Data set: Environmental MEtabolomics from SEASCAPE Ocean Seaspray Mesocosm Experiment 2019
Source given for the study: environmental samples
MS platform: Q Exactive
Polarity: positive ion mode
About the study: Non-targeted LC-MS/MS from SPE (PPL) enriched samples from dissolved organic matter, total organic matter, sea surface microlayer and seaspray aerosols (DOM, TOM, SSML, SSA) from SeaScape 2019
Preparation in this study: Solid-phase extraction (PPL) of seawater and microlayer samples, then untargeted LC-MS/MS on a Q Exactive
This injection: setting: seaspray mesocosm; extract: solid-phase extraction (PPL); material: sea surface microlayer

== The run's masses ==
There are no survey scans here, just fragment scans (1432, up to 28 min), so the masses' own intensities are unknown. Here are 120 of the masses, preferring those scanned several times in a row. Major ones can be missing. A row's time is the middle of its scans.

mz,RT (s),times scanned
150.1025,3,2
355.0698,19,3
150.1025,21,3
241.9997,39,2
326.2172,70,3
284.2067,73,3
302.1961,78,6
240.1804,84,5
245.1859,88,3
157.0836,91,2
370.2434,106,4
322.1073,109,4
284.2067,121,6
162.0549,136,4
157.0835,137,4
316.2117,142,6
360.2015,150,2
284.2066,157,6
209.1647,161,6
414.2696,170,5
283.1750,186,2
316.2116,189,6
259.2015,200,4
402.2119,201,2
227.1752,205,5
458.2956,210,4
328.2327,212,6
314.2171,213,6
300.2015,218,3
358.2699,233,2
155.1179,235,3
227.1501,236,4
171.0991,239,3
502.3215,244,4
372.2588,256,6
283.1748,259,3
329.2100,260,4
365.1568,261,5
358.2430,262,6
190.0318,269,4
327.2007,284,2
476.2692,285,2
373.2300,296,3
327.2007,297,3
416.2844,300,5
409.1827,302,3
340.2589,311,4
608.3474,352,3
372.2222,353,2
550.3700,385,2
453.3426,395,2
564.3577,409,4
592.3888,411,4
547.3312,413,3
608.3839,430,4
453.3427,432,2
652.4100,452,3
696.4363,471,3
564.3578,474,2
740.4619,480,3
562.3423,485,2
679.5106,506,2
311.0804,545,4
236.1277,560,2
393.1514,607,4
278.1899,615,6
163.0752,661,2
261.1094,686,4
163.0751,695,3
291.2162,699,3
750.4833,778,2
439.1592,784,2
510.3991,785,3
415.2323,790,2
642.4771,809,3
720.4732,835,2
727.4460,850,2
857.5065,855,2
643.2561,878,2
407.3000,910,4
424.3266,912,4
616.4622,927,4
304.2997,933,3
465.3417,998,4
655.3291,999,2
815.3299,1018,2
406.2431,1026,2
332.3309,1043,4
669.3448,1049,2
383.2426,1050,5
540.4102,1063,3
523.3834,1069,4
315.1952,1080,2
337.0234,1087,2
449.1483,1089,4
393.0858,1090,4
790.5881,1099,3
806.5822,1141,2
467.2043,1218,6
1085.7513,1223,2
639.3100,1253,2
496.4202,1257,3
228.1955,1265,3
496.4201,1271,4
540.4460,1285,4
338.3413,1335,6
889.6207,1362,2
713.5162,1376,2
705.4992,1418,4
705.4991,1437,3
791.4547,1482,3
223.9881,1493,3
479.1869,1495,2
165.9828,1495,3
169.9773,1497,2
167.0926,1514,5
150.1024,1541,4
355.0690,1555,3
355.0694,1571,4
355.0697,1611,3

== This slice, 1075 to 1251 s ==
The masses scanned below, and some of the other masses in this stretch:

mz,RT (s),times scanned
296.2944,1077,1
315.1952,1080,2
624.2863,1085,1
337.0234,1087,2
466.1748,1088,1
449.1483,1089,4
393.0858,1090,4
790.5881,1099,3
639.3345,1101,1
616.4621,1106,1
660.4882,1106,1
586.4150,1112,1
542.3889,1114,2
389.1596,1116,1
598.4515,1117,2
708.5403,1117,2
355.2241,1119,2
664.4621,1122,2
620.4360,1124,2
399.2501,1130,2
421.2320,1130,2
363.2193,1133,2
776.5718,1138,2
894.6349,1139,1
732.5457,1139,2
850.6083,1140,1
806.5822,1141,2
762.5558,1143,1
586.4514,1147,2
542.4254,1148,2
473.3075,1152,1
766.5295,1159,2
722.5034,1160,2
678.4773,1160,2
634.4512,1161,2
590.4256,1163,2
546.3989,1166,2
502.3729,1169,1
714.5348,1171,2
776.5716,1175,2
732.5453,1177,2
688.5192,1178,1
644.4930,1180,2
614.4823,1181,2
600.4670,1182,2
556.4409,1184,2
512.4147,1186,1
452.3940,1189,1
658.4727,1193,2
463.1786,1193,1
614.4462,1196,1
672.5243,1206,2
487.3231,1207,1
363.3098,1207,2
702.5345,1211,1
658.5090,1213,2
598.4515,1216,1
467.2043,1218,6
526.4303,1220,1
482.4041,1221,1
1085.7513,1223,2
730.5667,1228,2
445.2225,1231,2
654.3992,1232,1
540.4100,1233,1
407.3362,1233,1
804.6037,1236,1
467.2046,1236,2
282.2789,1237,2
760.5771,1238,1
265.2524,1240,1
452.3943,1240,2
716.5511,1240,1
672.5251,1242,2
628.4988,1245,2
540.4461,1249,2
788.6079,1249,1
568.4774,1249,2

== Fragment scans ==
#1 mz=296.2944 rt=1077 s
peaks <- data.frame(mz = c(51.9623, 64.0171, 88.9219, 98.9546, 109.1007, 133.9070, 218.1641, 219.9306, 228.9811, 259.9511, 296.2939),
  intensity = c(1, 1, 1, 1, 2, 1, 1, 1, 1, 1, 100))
Ion formula probably C19H38NO+.

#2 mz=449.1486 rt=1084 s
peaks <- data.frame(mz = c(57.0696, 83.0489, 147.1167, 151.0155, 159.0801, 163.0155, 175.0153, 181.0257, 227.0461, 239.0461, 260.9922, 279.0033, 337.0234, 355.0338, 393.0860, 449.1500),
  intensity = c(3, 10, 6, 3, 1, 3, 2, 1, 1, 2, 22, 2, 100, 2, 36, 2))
[M+H]+ of C19H30O8P2; best candidate, uncertain: CC(C)(C)c1ccc(OP2(=O)OCC3(COP(=O)(O)OC3)CO2)c(C(C)(C)C)c1.
Ranked candidates for C19H30O8P2 [M+H]+:
  CC(C)(C)c1ccc(OP2(=O)OCC3(COP(=O)(O)OC3)CO2)c(C(C)(C)C)c1: 0.52
  none of these: 0.48
Assigned peaks:
  449.1500 = precursor
  393.0860 = C15H23O8P2+
  337.0234 = C11H15O8P2+
  260.9922 = C5H11O8P2+
  147.1167 = C11H15+
  83.0489 = C5H7O+

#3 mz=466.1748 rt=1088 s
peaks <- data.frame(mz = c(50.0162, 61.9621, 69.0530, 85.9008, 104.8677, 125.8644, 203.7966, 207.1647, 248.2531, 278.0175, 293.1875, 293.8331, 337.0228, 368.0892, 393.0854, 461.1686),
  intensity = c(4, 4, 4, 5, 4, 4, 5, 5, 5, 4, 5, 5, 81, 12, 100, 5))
Elutes with scan 2, and the two masses fit one molecule, C19H30O8P2, as [M+H]+ there and [M+NH4]+ here. The ion is then C19H34NO8P2+.
Assigned peaks:
  393.0854 = C15H23O8P2+
  337.0228 = C11H15O8P2+
  293.1875 = C14H30O4P+
  278.0175 = C5H14NO8P2+

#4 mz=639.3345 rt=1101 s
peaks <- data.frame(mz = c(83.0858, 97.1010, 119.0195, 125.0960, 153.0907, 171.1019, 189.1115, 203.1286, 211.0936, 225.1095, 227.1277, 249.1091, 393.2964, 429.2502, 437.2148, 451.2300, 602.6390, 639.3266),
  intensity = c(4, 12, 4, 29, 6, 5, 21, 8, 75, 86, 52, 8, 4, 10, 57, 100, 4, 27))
C31H52NaO12+; most likely C31H52O12 as [M+Na]+. No structure assigned. Likely class: Glycerolipids.
Assigned peaks:
  639.3266 = precursor
  249.1091 = C12H18NaO4+
  227.1277 = C12H19O4+
  225.1095 = C10H18NaO4+
  211.0936 = C9H16NaO4+
  189.1115 = C9H17O4+
  171.1019 = C9H15O3+
  153.0907 = C9H13O2+
  125.0960 = C8H13O+
  97.1010 = C7H13+
  83.0858 = C6H11+

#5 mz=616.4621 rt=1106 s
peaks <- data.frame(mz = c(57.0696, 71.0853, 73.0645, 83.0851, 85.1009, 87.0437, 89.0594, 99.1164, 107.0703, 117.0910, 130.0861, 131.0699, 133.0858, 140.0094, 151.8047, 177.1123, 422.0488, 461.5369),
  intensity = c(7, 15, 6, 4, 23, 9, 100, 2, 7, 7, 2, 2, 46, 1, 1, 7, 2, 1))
C30H66NO11+; most likely C30H62O11 as [M+NH4]+. No structure assigned. Likely class: Organooxygen compounds.
Ranked candidates for C30H62O11 [M+NH4]+:
  CCCCCCCCCCOCCOCCOCCOCCOCCOCCOCCOCCOCCOCCO: 0.46
  none of these: 0.54
Assigned peaks:
  177.1123 = C8H17O4+
  133.0858 = C6H13O3+
  117.0910 = C6H13O2+
  107.0703 = C4H11O3+
  89.0594 = C4H9O2+
  87.0437 = C4H7O2+
  85.1009 = C6H13+
  73.0645 = C4H9O+
  71.0853 = C5H11+
  57.0696 = C4H9+

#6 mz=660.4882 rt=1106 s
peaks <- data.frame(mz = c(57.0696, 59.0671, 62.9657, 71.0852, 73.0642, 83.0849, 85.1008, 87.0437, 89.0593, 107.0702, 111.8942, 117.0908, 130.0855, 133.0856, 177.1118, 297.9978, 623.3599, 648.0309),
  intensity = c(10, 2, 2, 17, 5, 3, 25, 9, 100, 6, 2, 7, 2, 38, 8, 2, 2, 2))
[M+NH4]+ of C32H66O12; a weak lead is CCCCCCCCCCOCCOCCOCCOCCOCCOCCOCCOCCOCCOCCOCCO or something close to it. Likely class: Organooxygen compounds.
Assigned peaks:
  177.1118 = C8H17O4+
  133.0856 = C6H13O3+
  117.0908 = C6H13O2+
  107.0702 = C4H11O3+
  89.0593 = C4H9O2+
  87.0437 = C4H7O2+
  85.1008 = C6H13+
  73.0642 = C4H9O+
  71.0852 = C5H11+
  57.0696 = C4H9+

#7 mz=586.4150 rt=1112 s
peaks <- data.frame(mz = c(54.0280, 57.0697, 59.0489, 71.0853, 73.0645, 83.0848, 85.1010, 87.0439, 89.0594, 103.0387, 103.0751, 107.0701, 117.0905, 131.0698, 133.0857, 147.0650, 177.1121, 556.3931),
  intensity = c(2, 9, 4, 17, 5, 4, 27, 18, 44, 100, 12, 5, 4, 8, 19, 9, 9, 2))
[M+NH4]+ of C28H56O11; a weak lead is CCCCCCCCCCOCCOCCOCCOCCOCCOCCOCCOCCOCC(=O)O or something close to it. Likely class: Carboxylic acids and derivatives.
Assigned peaks:
  177.1121 = C8H17O4+
  147.0650 = C6H11O4+
  133.0857 = C6H13O3+
  131.0698 = C6H11O3+
  117.0905 = C6H13O2+
  107.0701 = C4H11O3+
  103.0751 = C5H11O2+
  103.0387 = C4H7O3+
  89.0594 = C4H9O2+
  87.0439 = C4H7O2+
  85.1010 = C6H13+
  83.0848 = C6H11+
  73.0645 = C4H9O+
  71.0853 = C5H11+
  59.0489 = C3H7O+
  57.0697 = C4H9+

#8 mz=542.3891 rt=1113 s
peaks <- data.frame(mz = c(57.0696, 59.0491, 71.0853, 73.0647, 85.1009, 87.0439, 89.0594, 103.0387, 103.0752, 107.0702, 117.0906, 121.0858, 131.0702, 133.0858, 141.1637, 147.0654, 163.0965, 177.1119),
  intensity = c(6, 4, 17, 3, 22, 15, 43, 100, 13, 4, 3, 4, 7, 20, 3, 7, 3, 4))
[M+NH4]+ of C26H52O10; a weak lead is CCCCCCCCCCOCCOCCOCCOCCOCCOCCOCCOCC(=O)O or something close to it. Likely class: Carboxylic acids and derivatives.
Assigned peaks:
  177.1119 = C8H17O4+
  147.0654 = C6H11O4+
  133.0858 = C6H13O3+
  131.0702 = C6H11O3+
  107.0702 = C4H11O3+
  103.0752 = C5H11O2+
  103.0387 = C4H7O3+
  89.0594 = C4H9O2+
  87.0439 = C4H7O2+
  85.1009 = C6H13+
  71.0853 = C5H11+
  59.0491 = C3H7O+
  57.0696 = C4H9+

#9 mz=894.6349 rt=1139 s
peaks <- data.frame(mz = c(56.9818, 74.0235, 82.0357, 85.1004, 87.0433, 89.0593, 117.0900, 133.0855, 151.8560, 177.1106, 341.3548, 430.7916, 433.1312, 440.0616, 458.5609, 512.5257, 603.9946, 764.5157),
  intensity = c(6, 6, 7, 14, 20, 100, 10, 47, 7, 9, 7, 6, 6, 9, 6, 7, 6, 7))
Small ions: 133.0855 C6H13O3+, 89.0593 C4H9O2+, 87.0433 C4H7O2+, 74.0235 C2H4NO2+.

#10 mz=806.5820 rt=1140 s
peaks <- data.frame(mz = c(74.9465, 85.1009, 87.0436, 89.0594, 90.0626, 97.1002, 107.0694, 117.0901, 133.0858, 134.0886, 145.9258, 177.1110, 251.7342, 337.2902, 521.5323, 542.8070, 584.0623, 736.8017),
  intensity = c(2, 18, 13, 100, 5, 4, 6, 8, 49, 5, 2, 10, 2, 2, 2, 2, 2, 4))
[M+NH4]+ of C39H80O15; a weak lead is CCCCCCCCCCCOCCOCCOCCOCCOCCOCCOCCOCCOCCOCCOCCOCCOCCOCCO or something close to it.
Assigned peaks:
  177.1110 = C8H17O4+
  133.0858 = C6H13O3+
  117.0901 = C6H13O2+
  107.0694 = C4H11O3+
  89.0594 = C4H9O2+
  87.0436 = C4H7O2+
  85.1009 = C6H13+

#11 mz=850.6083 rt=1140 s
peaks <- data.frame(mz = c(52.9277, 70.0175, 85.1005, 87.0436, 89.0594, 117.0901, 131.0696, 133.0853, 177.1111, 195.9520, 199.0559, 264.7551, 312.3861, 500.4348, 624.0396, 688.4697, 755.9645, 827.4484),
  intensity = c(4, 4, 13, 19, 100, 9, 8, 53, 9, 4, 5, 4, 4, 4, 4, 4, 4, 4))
Small ions: 133.0853 C6H13O3+, 131.0696 C6H11O3+, 89.0594 C4H9O2+, 87.0436 C4H7O2+, 85.1005 C6H13+.

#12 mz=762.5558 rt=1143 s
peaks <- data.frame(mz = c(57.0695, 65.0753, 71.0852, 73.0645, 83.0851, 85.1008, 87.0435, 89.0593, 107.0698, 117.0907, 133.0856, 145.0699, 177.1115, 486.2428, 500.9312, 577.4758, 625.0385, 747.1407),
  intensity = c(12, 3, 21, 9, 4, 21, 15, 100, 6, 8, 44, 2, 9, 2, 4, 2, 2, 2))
C37H80NO14+; most likely C37H76O14 as [M+NH4]+. No structure assigned. Likely class: Organooxygen compounds.
Ranked candidates for C37H76O14 [M+NH4]+:
  CCCCCCCCCCCOCCOCCOCCOCCOCCOCCOCCOCCOCCOCCOCCOCCOCCO: 0.48
  none of these: 0.52
Assigned peaks:
  177.1115 = C8H17O4+
  133.0856 = C6H13O3+
  117.0907 = C6H13O2+
  107.0698 = C4H11O3+
  89.0593 = C4H9O2+
  87.0435 = C4H7O2+
  85.1008 = C6H13+
  73.0645 = C4H9O+
  71.0852 = C5H11+
  57.0695 = C4H9+

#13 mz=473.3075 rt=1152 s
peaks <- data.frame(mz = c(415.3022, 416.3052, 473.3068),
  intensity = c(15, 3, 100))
Ion formula probably C23H46NaO8+.
Assigned peaks:
  473.3068 = precursor
  415.3022 = C21H44NaO6+

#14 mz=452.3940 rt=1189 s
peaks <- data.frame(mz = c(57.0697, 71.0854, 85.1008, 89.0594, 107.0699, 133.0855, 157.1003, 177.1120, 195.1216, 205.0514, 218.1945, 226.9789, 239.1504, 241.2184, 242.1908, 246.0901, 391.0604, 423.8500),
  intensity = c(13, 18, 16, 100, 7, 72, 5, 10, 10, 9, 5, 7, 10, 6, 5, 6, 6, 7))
[M+NH4]+ of C24H50O6; a weak lead is CCCCCCCCCCCCCCOCCOCCOCCOCCOCCO or something close to it. Likely class: Organooxygen compounds.
Assigned peaks:
  195.1216 = C8H19O5+
  157.1003 = C12H13+
  107.0699 = C4H11O3+
  85.1008 = C6H13+
  71.0854 = C5H11+
  57.0697 = C4H9+

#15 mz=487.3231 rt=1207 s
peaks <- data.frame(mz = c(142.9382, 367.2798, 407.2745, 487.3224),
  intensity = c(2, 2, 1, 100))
Ion formula probably C24H48NaO8+.
Assigned peaks:
  487.3224 = precursor
  367.2798 = C20H40NaO4+

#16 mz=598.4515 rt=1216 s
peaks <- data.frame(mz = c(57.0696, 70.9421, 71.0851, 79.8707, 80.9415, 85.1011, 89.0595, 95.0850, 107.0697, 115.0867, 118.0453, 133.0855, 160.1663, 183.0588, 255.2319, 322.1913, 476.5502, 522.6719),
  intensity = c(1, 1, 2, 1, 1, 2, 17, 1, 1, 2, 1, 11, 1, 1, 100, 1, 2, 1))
Likely CCCCCCCCCCCCCC(=O)OCCOCCOCCOCCOCCOCCOCCOCCO or a close isomer (C30H60O10, [M+NH4]+). Likely class: Fatty Acyls.
Assigned peaks:
  255.2319 = C16H31O2+
  133.0855 = C6H13O3+
  89.0595 = C4H9O2+

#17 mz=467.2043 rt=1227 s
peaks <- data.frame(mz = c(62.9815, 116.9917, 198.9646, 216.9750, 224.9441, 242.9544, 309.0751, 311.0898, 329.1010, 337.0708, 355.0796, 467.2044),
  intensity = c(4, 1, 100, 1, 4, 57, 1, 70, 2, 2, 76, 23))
Formula candidates: C19H35N2O9S+, score 0.26.

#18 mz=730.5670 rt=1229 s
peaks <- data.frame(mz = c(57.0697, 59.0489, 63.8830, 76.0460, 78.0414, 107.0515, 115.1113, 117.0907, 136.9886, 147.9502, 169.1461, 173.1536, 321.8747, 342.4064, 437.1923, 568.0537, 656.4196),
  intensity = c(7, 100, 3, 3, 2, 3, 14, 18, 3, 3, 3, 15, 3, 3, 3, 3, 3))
C37H80NO12+; most likely C37H76O12 as [M+NH4]+. No structure assigned. Likely class: Organooxygen compounds.
Ranked candidates for C37H76O12 [M+NH4]+:
  CCCCOCC(C)OCC(C)OCC(C)OCC(C)OCC(C)OCC(C)OCC(C)OCC(C)OCC(C)OCC(C)OCC(C)O: 0.35
  CCCCOC(C)COC(C)COC(C)COC(C)COC(C)COC(C)COC(C)COC(C)COC(C)COC(C)COC(C)CO: 0.20
  CCCCOCCCOCCCOCCCOCCCOCCCOCCCOCCCOCCCOCCCOCCCOCCCO: 0.03
  none of these: 0.42
Assigned peaks:
  173.1536 = C10H21O2+
  117.0907 = C6H13O2+
  115.1113 = C7H15O+
  59.0489 = C3H7O+
  57.0697 = C4H9+

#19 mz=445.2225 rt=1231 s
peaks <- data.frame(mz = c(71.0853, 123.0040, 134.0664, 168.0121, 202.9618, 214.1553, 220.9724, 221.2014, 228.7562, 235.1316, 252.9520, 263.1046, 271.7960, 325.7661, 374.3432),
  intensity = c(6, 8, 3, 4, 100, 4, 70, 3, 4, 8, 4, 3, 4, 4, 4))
Likely Docusate, CCCCC(CC)COC(=O)CC(C(=O)OCC(CC)CCCC)S(=O)(=O)O (C20H38O7S, [M+Na]+). Likely class: Fatty Acyls.
Ranked candidates for C20H38O7S [M+Na]+:
  Docusate, CCCCC(CC)COC(=O)CC(C(=O)OCC(CC)CCCC)S(=O)(=O)O: 0.70
  none of these: 0.30
Assigned peaks:
  235.1316 = C14H19O3+
  220.9724 = C4H6NaO7S+
  202.9618 = C4H4NaO6S+
  123.0040 = C4H4NaO3+
  71.0853 = C5H11+

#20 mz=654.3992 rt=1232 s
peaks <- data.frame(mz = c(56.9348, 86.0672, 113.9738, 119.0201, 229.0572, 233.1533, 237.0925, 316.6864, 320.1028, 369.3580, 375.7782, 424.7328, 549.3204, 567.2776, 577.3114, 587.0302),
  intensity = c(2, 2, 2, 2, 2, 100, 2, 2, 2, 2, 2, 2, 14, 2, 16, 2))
C38H56NO8+; most likely C38H52O8 as [M+NH4]+. No structure assigned.
Assigned peaks:
  549.3204 = C34H45O6+
  233.1533 = C15H21O2+

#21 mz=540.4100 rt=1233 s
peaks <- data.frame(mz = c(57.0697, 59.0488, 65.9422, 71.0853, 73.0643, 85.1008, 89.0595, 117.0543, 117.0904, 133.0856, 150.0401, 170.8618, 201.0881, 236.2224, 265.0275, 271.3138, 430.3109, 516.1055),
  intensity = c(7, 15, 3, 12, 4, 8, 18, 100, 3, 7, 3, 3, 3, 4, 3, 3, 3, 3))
Likely CCCCCCCCCCCCOCCOCCOCCOCCOCCOCCOCC(=O)OC or a close isomer (C27H54O9, [M+NH4]+). Likely class: Carboxylic acids and derivatives.
Assigned peaks:
  133.0856 = C6H13O3+
  117.0543 = C5H9O3+
  89.0595 = C4H9O2+
  85.1008 = C6H13+
  71.0853 = C5H11+
  59.0488 = C3H7O+
  57.0697 = C4H9+

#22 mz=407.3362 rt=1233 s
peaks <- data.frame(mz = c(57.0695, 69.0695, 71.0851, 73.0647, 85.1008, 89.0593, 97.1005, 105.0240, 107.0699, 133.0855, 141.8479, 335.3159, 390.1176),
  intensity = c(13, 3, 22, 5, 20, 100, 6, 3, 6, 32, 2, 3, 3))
Tentative: Laureth-5 (C22H46O6, [M+H]+), CCCCCCCCCCCCOCCOCCOCCOCCOCCO, or a close isomer. Branching and double-bond position are not determined by this spectrum. Belongs to Organic oxygen compounds > Organooxygen compounds.
Assigned peaks:
  97.1005 = C7H13+
  85.1008 = C6H13+
  73.0647 = C4H9O+
  71.0851 = C5H11+
  69.0695 = C5H9+
  57.0695 = C4H9+

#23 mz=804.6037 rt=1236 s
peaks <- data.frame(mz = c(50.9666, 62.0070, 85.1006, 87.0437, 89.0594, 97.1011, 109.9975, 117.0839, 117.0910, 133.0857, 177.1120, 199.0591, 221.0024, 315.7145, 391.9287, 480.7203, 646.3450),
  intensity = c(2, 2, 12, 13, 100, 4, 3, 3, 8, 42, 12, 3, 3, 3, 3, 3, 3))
C40H86NO14+; most likely C40H82O14 as [M+NH4]+. No structure assigned. Likely class: Organooxygen compounds.
Ranked candidates for C40H82O14 [M+NH4]+:
  CCCCCCCCCCCCCCOCCOCCOCCOCCOCCOCCOCCOCCOCCOCCOCCOCCOCCO: 0.49
  none of these: 0.51
Assigned peaks:
  177.1120 = C8H17O4+
  133.0857 = C6H13O3+
  117.0910 = C6H13O2+
  97.1011 = C7H13+
  89.0594 = C4H9O2+
  87.0437 = C4H7O2+
  85.1006 = C6H13+

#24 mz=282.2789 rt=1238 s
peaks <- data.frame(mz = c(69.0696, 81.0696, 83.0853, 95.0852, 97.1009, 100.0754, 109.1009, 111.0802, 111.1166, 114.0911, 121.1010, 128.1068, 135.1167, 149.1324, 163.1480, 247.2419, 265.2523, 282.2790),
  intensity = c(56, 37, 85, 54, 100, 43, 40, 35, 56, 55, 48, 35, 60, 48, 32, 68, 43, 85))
Tentatively the lipid FA 18:1 amide (C18H35NO, [M+H]+).
Assigned peaks:
  282.2790 = precursor
  265.2523 = C18H33O+
  247.2419 = C18H31+
  149.1324 = C11H17+
  135.1167 = C10H15+
  128.1068 = C7H14NO+
  121.1010 = C9H13+
  114.0911 = C6H12NO+
  111.1166 = C8H15+
  111.0802 = C7H11O+
  109.1009 = C8H13+
  100.0754 = C5H10NO+
  97.1009 = C7H13+
  95.0852 = C7H11+
  83.0853 = C6H11+
  81.0696 = C6H9+
  69.0696 = C5H9+

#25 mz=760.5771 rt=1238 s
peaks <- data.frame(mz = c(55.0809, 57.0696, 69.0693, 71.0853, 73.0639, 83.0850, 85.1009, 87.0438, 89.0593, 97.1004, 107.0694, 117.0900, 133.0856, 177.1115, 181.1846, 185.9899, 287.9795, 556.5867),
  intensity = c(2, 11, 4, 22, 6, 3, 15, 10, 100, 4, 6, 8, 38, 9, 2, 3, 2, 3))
[M+NH4]+ of C38H78O13; a weak lead is CCCCCCCCCCCCCCOCCOCCOCCOCCOCCOCCOCCOCCOCCOCCOCCOCCO or something close to it. Likely class: Organooxygen compounds.
Assigned peaks:
  177.1115 = C8H17O4+
  133.0856 = C6H13O3+
  117.0900 = C6H13O2+
  107.0694 = C4H11O3+
  89.0593 = C4H9O2+
  87.0438 = C4H7O2+
  85.1009 = C6H13+
  73.0639 = C4H9O+
  71.0853 = C5H11+
  57.0696 = C4H9+

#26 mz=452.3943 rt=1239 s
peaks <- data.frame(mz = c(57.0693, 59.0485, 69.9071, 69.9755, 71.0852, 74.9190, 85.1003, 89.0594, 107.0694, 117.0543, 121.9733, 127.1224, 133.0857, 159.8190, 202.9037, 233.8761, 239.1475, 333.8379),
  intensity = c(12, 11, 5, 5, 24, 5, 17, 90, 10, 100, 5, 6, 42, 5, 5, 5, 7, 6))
Ion formula probably C24H54NO6+.
Ranked candidates for C24H50O6 [M+NH4]+:
  CCCCCCCCCCCCCCOCCOCCOCCOCCOCCO: 0.24
  none of these: 0.76
Assigned peaks:
  239.1475 = C10H23O6+
  117.0543 = C5H9O3+
  107.0694 = C4H11O3+
  85.1003 = C6H13+
  71.0852 = C5H11+
  59.0485 = C3H7O+
  57.0693 = C4H9+

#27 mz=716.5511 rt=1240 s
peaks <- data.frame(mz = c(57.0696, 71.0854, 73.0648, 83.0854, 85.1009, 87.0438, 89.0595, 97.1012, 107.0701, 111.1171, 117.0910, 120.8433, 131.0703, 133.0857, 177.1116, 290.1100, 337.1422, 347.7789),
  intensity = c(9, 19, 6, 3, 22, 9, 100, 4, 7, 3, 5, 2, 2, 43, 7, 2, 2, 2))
[M+NH4]+ of C36H74O12; a weak lead is CCCCCCCCCCCCCCOCCOCCOCCOCCOCCOCCOCCOCCOCCOCCOCCO or something close to it. Likely class: Organooxygen compounds.
Assigned peaks:
  177.1116 = C8H17O4+
  133.0857 = C6H13O3+
  117.0910 = C6H13O2+
  107.0701 = C4H11O3+
  97.1012 = C7H13+
  89.0595 = C4H9O2+
  87.0438 = C4H7O2+
  85.1009 = C6H13+
  73.0648 = C4H9O+
  71.0854 = C5H11+
  57.0696 = C4H9+

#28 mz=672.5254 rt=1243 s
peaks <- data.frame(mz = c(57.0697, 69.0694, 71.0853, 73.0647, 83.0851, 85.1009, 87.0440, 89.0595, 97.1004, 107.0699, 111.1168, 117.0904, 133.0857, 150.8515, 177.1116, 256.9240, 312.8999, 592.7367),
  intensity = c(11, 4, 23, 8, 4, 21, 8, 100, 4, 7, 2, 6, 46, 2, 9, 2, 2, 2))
[M+NH4]+ of C34H70O11; a weak lead is CCCCCCCCCCCCCCOCCOCCOCCOCCOCCOCCOCCOCCOCCOCCO or something close to it. Likely class: Organooxygen compounds.
Assigned peaks:
  177.1116 = C8H17O4+
  133.0857 = C6H13O3+
  117.0904 = C6H13O2+
  107.0699 = C4H11O3+
  89.0595 = C4H9O2+
  87.0440 = C4H7O2+
  85.1009 = C6H13+
  73.0647 = C4H9O+
  71.0853 = C5H11+
  57.0697 = C4H9+

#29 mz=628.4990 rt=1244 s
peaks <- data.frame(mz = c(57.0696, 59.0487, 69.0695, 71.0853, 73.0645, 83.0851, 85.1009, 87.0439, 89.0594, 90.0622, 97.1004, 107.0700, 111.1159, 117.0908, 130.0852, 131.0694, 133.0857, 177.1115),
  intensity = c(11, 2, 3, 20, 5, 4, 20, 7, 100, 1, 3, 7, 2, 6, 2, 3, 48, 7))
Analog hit: Polidocanol | CCCCCCCCCCCCOCCOCCOCCOCCOCCOCCOCCOCCOCCO | [M+NH4]+ | delta +28.0313 | +C2H4. So [M+NH4]+ of C32H66O10. Suggests C2H4 more (chain two carbons longer, or two methyls). The formula is firmer than the structure.
Assigned peaks:
  177.1115 = C8H17O4+
  133.0857 = C6H13O3+
  131.0694 = C6H11O3+
  117.0908 = C6H13O2+
  111.1159 = C8H15+
  107.0700 = C4H11O3+
  97.1004 = C7H13+
  89.0594 = C4H9O2+
  87.0439 = C4H7O2+
  85.1009 = C6H13+
  83.0851 = C6H11+
  73.0645 = C4H9O+
  71.0853 = C5H11+
  69.0695 = C5H9+
  57.0696 = C4H9+

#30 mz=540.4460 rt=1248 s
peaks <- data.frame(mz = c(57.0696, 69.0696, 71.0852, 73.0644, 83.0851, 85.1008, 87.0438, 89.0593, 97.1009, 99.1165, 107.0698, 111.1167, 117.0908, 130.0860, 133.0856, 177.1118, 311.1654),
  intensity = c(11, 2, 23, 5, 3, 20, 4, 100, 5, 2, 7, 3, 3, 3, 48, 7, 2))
[M+NH4]+ of C28H58O8; a weak lead is CCCCCCCCCCCCCCOCCOCCOCCOCCOCCOCCOCCO or something close to it. Likely class: Organooxygen compounds.
Ranked candidates for C28H58O8 [M+NH4]+:
  CCCCCCCCCCCCCCOCCOCCOCCOCCOCCOCCOCCO: 0.45
  none of these: 0.55
Assigned peaks:
  107.0698 = C4H11O3+
  97.1009 = C7H13+
  87.0438 = C4H7O2+
  85.1008 = C6H13+
  73.0644 = C4H9O+
  71.0852 = C5H11+
  57.0696 = C4H9+

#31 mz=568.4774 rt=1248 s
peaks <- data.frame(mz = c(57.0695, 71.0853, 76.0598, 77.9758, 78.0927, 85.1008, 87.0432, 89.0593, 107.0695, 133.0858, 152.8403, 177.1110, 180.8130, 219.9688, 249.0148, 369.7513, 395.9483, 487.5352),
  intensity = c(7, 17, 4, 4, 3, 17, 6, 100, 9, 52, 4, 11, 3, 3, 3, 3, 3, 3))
[M+NH4]+ of C30H62O8; a weak lead is CCCCCCCCCCCCCCCCOCCOCCOCCOCCOCCOCCOCCO or something close to it. Likely class: Organooxygen compounds.
Assigned peaks:
  107.0695 = C4H11O3+
  87.0432 = C4H7O2+
  85.1008 = C6H13+
  71.0853 = C5H11+
  57.0695 = C4H9+

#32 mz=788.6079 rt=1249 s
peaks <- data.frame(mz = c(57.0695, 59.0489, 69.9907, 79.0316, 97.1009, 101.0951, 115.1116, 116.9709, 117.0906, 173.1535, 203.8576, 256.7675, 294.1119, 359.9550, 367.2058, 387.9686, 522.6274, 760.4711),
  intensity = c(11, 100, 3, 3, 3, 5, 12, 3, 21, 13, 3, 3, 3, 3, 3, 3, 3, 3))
C40H86NO13+; most likely C40H82O13 as [M+NH4]+. No structure assigned. Likely class: Organooxygen compounds.
Ranked candidates for C40H82O13 [M+NH4]+:
  CCCCOCC(C)OCC(C)OCC(C)OCC(C)OCC(C)OCC(C)OCC(C)OCC(C)OCC(C)OCC(C)OCC(C)OCC(C)O: 0.40
  CCCCOC(C)COC(C)COC(C)COC(C)COC(C)COC(C)COC(C)COC(C)COC(C)COC(C)COC(C)COC(C)CO: 0.26
  none of these: 0.34
Assigned peaks:
  173.1535 = C10H21O2+
  117.0906 = C6H13O2+
  115.1116 = C7H15O+
  101.0951 = C6H13O+
  59.0489 = C3H7O+
  57.0695 = C4H9+

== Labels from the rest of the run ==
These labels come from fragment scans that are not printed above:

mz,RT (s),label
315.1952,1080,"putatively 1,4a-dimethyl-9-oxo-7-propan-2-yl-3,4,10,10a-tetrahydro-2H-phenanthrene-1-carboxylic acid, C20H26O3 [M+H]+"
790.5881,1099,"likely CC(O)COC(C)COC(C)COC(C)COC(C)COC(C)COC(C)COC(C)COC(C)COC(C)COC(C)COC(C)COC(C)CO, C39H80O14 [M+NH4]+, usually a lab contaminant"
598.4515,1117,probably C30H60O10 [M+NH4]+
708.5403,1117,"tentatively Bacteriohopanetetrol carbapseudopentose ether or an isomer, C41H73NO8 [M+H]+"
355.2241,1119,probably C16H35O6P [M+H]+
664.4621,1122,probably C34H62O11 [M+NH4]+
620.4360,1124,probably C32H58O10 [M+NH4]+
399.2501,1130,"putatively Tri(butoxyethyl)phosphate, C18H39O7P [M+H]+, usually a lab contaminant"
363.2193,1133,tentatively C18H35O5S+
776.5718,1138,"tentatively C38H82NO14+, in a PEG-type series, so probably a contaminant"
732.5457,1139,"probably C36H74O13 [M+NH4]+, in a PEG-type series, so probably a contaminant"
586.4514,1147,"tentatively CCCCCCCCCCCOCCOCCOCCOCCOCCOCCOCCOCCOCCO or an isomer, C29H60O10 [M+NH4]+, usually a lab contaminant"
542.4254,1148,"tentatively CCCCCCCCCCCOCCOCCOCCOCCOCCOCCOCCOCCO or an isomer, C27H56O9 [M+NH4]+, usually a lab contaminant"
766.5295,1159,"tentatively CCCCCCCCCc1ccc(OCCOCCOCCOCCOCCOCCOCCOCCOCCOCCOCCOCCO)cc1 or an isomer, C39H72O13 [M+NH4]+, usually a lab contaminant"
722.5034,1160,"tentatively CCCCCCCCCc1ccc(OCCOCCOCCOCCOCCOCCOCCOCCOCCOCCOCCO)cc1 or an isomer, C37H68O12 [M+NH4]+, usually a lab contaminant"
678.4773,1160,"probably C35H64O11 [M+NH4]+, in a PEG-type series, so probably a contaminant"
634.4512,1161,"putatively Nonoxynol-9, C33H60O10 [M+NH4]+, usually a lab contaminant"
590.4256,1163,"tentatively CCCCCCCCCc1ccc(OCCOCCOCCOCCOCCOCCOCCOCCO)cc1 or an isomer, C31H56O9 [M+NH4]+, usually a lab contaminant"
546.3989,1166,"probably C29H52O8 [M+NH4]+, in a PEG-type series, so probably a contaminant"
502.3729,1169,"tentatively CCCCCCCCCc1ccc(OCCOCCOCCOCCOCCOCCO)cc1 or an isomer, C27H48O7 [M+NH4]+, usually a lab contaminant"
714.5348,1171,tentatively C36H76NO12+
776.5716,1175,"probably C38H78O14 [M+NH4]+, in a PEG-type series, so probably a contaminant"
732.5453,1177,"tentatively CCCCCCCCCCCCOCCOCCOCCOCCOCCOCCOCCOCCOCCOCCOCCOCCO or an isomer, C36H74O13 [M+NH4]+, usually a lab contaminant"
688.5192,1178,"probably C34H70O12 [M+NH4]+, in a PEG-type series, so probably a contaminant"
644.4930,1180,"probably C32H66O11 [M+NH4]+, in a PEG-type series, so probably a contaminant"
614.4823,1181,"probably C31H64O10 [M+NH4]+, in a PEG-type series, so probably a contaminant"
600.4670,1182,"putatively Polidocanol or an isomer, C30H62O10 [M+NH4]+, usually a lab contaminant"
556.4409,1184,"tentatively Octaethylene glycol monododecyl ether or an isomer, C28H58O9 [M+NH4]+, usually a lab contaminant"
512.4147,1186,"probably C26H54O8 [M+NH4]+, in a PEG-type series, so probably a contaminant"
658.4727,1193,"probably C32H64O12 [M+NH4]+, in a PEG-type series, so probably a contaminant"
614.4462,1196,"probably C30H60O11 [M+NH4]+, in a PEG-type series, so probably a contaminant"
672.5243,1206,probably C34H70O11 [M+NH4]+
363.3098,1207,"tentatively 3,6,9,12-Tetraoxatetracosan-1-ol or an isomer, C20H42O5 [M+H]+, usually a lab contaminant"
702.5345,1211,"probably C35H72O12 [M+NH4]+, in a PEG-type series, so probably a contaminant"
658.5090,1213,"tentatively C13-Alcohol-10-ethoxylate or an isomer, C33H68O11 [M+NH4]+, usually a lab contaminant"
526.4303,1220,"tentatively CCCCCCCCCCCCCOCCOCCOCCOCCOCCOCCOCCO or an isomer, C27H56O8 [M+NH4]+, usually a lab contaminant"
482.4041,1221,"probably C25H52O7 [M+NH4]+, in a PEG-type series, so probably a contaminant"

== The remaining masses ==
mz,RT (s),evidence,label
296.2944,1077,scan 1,tentatively C19H38NO+
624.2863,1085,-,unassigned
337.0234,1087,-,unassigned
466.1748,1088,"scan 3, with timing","probably [M+NH4]+ of the molecule that gives 449.1483 (C19H30O8P2), usually a lab contaminant"
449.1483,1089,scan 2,"tentatively CC(C)(C)c1ccc(OP2(=O)OCC3(COP(=O)(O)OC3)CO2)c(C(C)(C)C)c1, C19H30O8P2 [M+H]+, usually a lab contaminant"
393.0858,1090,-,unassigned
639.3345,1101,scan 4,probably C31H52O12 [M+Na]+
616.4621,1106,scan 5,probably C30H62O11 [M+NH4]+
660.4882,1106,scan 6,"tentatively CCCCCCCCCCOCCOCCOCCOCCOCCOCCOCCOCCOCCOCCOCCO or an isomer, C32H66O12 [M+NH4]+, usually a lab contaminant"
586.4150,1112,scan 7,"tentatively CCCCCCCCCCOCCOCCOCCOCCOCCOCCOCCOCCOCC(=O)O or an isomer, C28H56O11 [M+NH4]+, usually a lab contaminant"
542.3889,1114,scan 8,"tentatively CCCCCCCCCCOCCOCCOCCOCCOCCOCCOCCOCC(=O)O or an isomer, C26H52O10 [M+NH4]+, usually a lab contaminant"
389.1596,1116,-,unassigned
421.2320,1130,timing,"probably [M+Na]+ of the molecule that gives 399.2501 (putatively Tri(butoxyethyl)phosphate), usually a lab contaminant"
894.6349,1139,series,"probably a PEG-type polymer or detergent, one of a series 44.026 Da apart in neutral mass"
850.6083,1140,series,"probably a PEG-type polymer or detergent, one of a series 44.026 Da apart in neutral mass"
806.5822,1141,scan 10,"tentatively CCCCCCCCCCCOCCOCCOCCOCCOCCOCCOCCOCCOCCOCCOCCOCCOCCOCCO or an isomer, C39H80O15 [M+NH4]+, usually a lab contaminant"
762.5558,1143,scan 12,"probably C37H76O14 [M+NH4]+, in a PEG-type series, so probably a contaminant"
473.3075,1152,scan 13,tentatively C23H46NaO8+
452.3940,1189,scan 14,"tentatively CCCCCCCCCCCCCCOCCOCCOCCOCCOCCO or an isomer, C24H50O6 [M+NH4]+, usually a lab contaminant"
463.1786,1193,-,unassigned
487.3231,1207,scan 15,tentatively C24H48NaO8+
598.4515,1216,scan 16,"likely CCCCCCCCCCCCCC(=O)OCCOCCOCCOCCOCCOCCOCCOCCO or an isomer, C30H60O10 [M+NH4]+, usually a lab contaminant"
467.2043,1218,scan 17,unassigned
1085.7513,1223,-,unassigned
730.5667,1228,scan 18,probably C37H76O12 [M+NH4]+
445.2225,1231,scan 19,"likely Docusate, C20H38O7S [M+Na]+, usually a lab contaminant"
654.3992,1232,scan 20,probably C38H52O8 [M+NH4]+
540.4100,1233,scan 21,"likely CCCCCCCCCCCCOCCOCCOCCOCCOCCOCCOCC(=O)OC or an isomer, C27H54O9 [M+NH4]+, usually a lab contaminant"
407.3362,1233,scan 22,"tentatively Laureth-5 or an isomer, C22H46O6 [M+H]+, usually a lab contaminant"
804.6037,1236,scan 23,probably C40H82O14 [M+NH4]+
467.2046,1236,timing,"probably [M+2Na-H]+ of the molecule that gives 445.2225 (likely Docusate), usually a lab contaminant"
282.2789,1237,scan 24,"tentatively FA 18:1 amide, C18H35NO [M+H]+, usually a lab contaminant"
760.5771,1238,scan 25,"tentatively CCCCCCCCCCCCCCOCCOCCOCCOCCOCCOCCOCCOCCOCCOCCOCCOCCO or an isomer, C38H78O13 [M+NH4]+, usually a lab contaminant"
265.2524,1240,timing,"probably [M+H-NH3]+ of the molecule that gives 282.2789 (tentatively FA 18:1 amide), usually a lab contaminant"
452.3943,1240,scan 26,tentatively C24H54NO6+
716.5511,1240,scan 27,"tentatively CCCCCCCCCCCCCCOCCOCCOCCOCCOCCOCCOCCOCCOCCOCCOCCO or an isomer, C36H74O12 [M+NH4]+, usually a lab contaminant"
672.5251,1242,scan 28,"tentatively CCCCCCCCCCCCCCOCCOCCOCCOCCOCCOCCOCCOCCOCCOCCO or an isomer, C34H70O11 [M+NH4]+, usually a lab contaminant"
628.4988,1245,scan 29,probably C32H66O10 [M+NH4]+
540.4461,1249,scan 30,"tentatively CCCCCCCCCCCCCCOCCOCCOCCOCCOCCOCCOCCO or an isomer, C28H58O8 [M+NH4]+, usually a lab contaminant"
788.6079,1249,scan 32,probably C40H82O13 [M+NH4]+
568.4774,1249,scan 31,"tentatively CCCCCCCCCCCCCCCCOCCOCCOCCOCCOCCOCCOCCO or an isomer, C30H62O8 [M+NH4]+, usually a lab contaminant"

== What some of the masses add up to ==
- At 1089 s, 2 masses probably come from one molecule, tentatively CC(C)(C)c1ccc(OP2(=O)OCC3(COP(=O)(O)OC3)CO2)c(C(C)(C)C)c1 (C19H30O8P2), usually a lab contaminant: 449.1483 [M+H]+ and 466.1748 [M+NH4]+.
- At 1130 s, 2 masses probably come from one molecule, putatively Tri(butoxyethyl)phosphate (C18H39O7P), usually a lab contaminant: 399.2501 [M+H]+ and 421.2320 [M+Na]+.
- At 1231 s, 2 masses probably come from one molecule, likely Docusate (C20H38O7S), usually a lab contaminant: 445.2225 [M+Na]+ and 467.2046 [M+2Na-H]+.
- At 1237 s, 2 masses probably come from one molecule, tentatively FA 18:1 amide (C18H35NO), usually a lab contaminant: 282.2789 [M+H]+ and 265.2524 [M+H-NH3]+.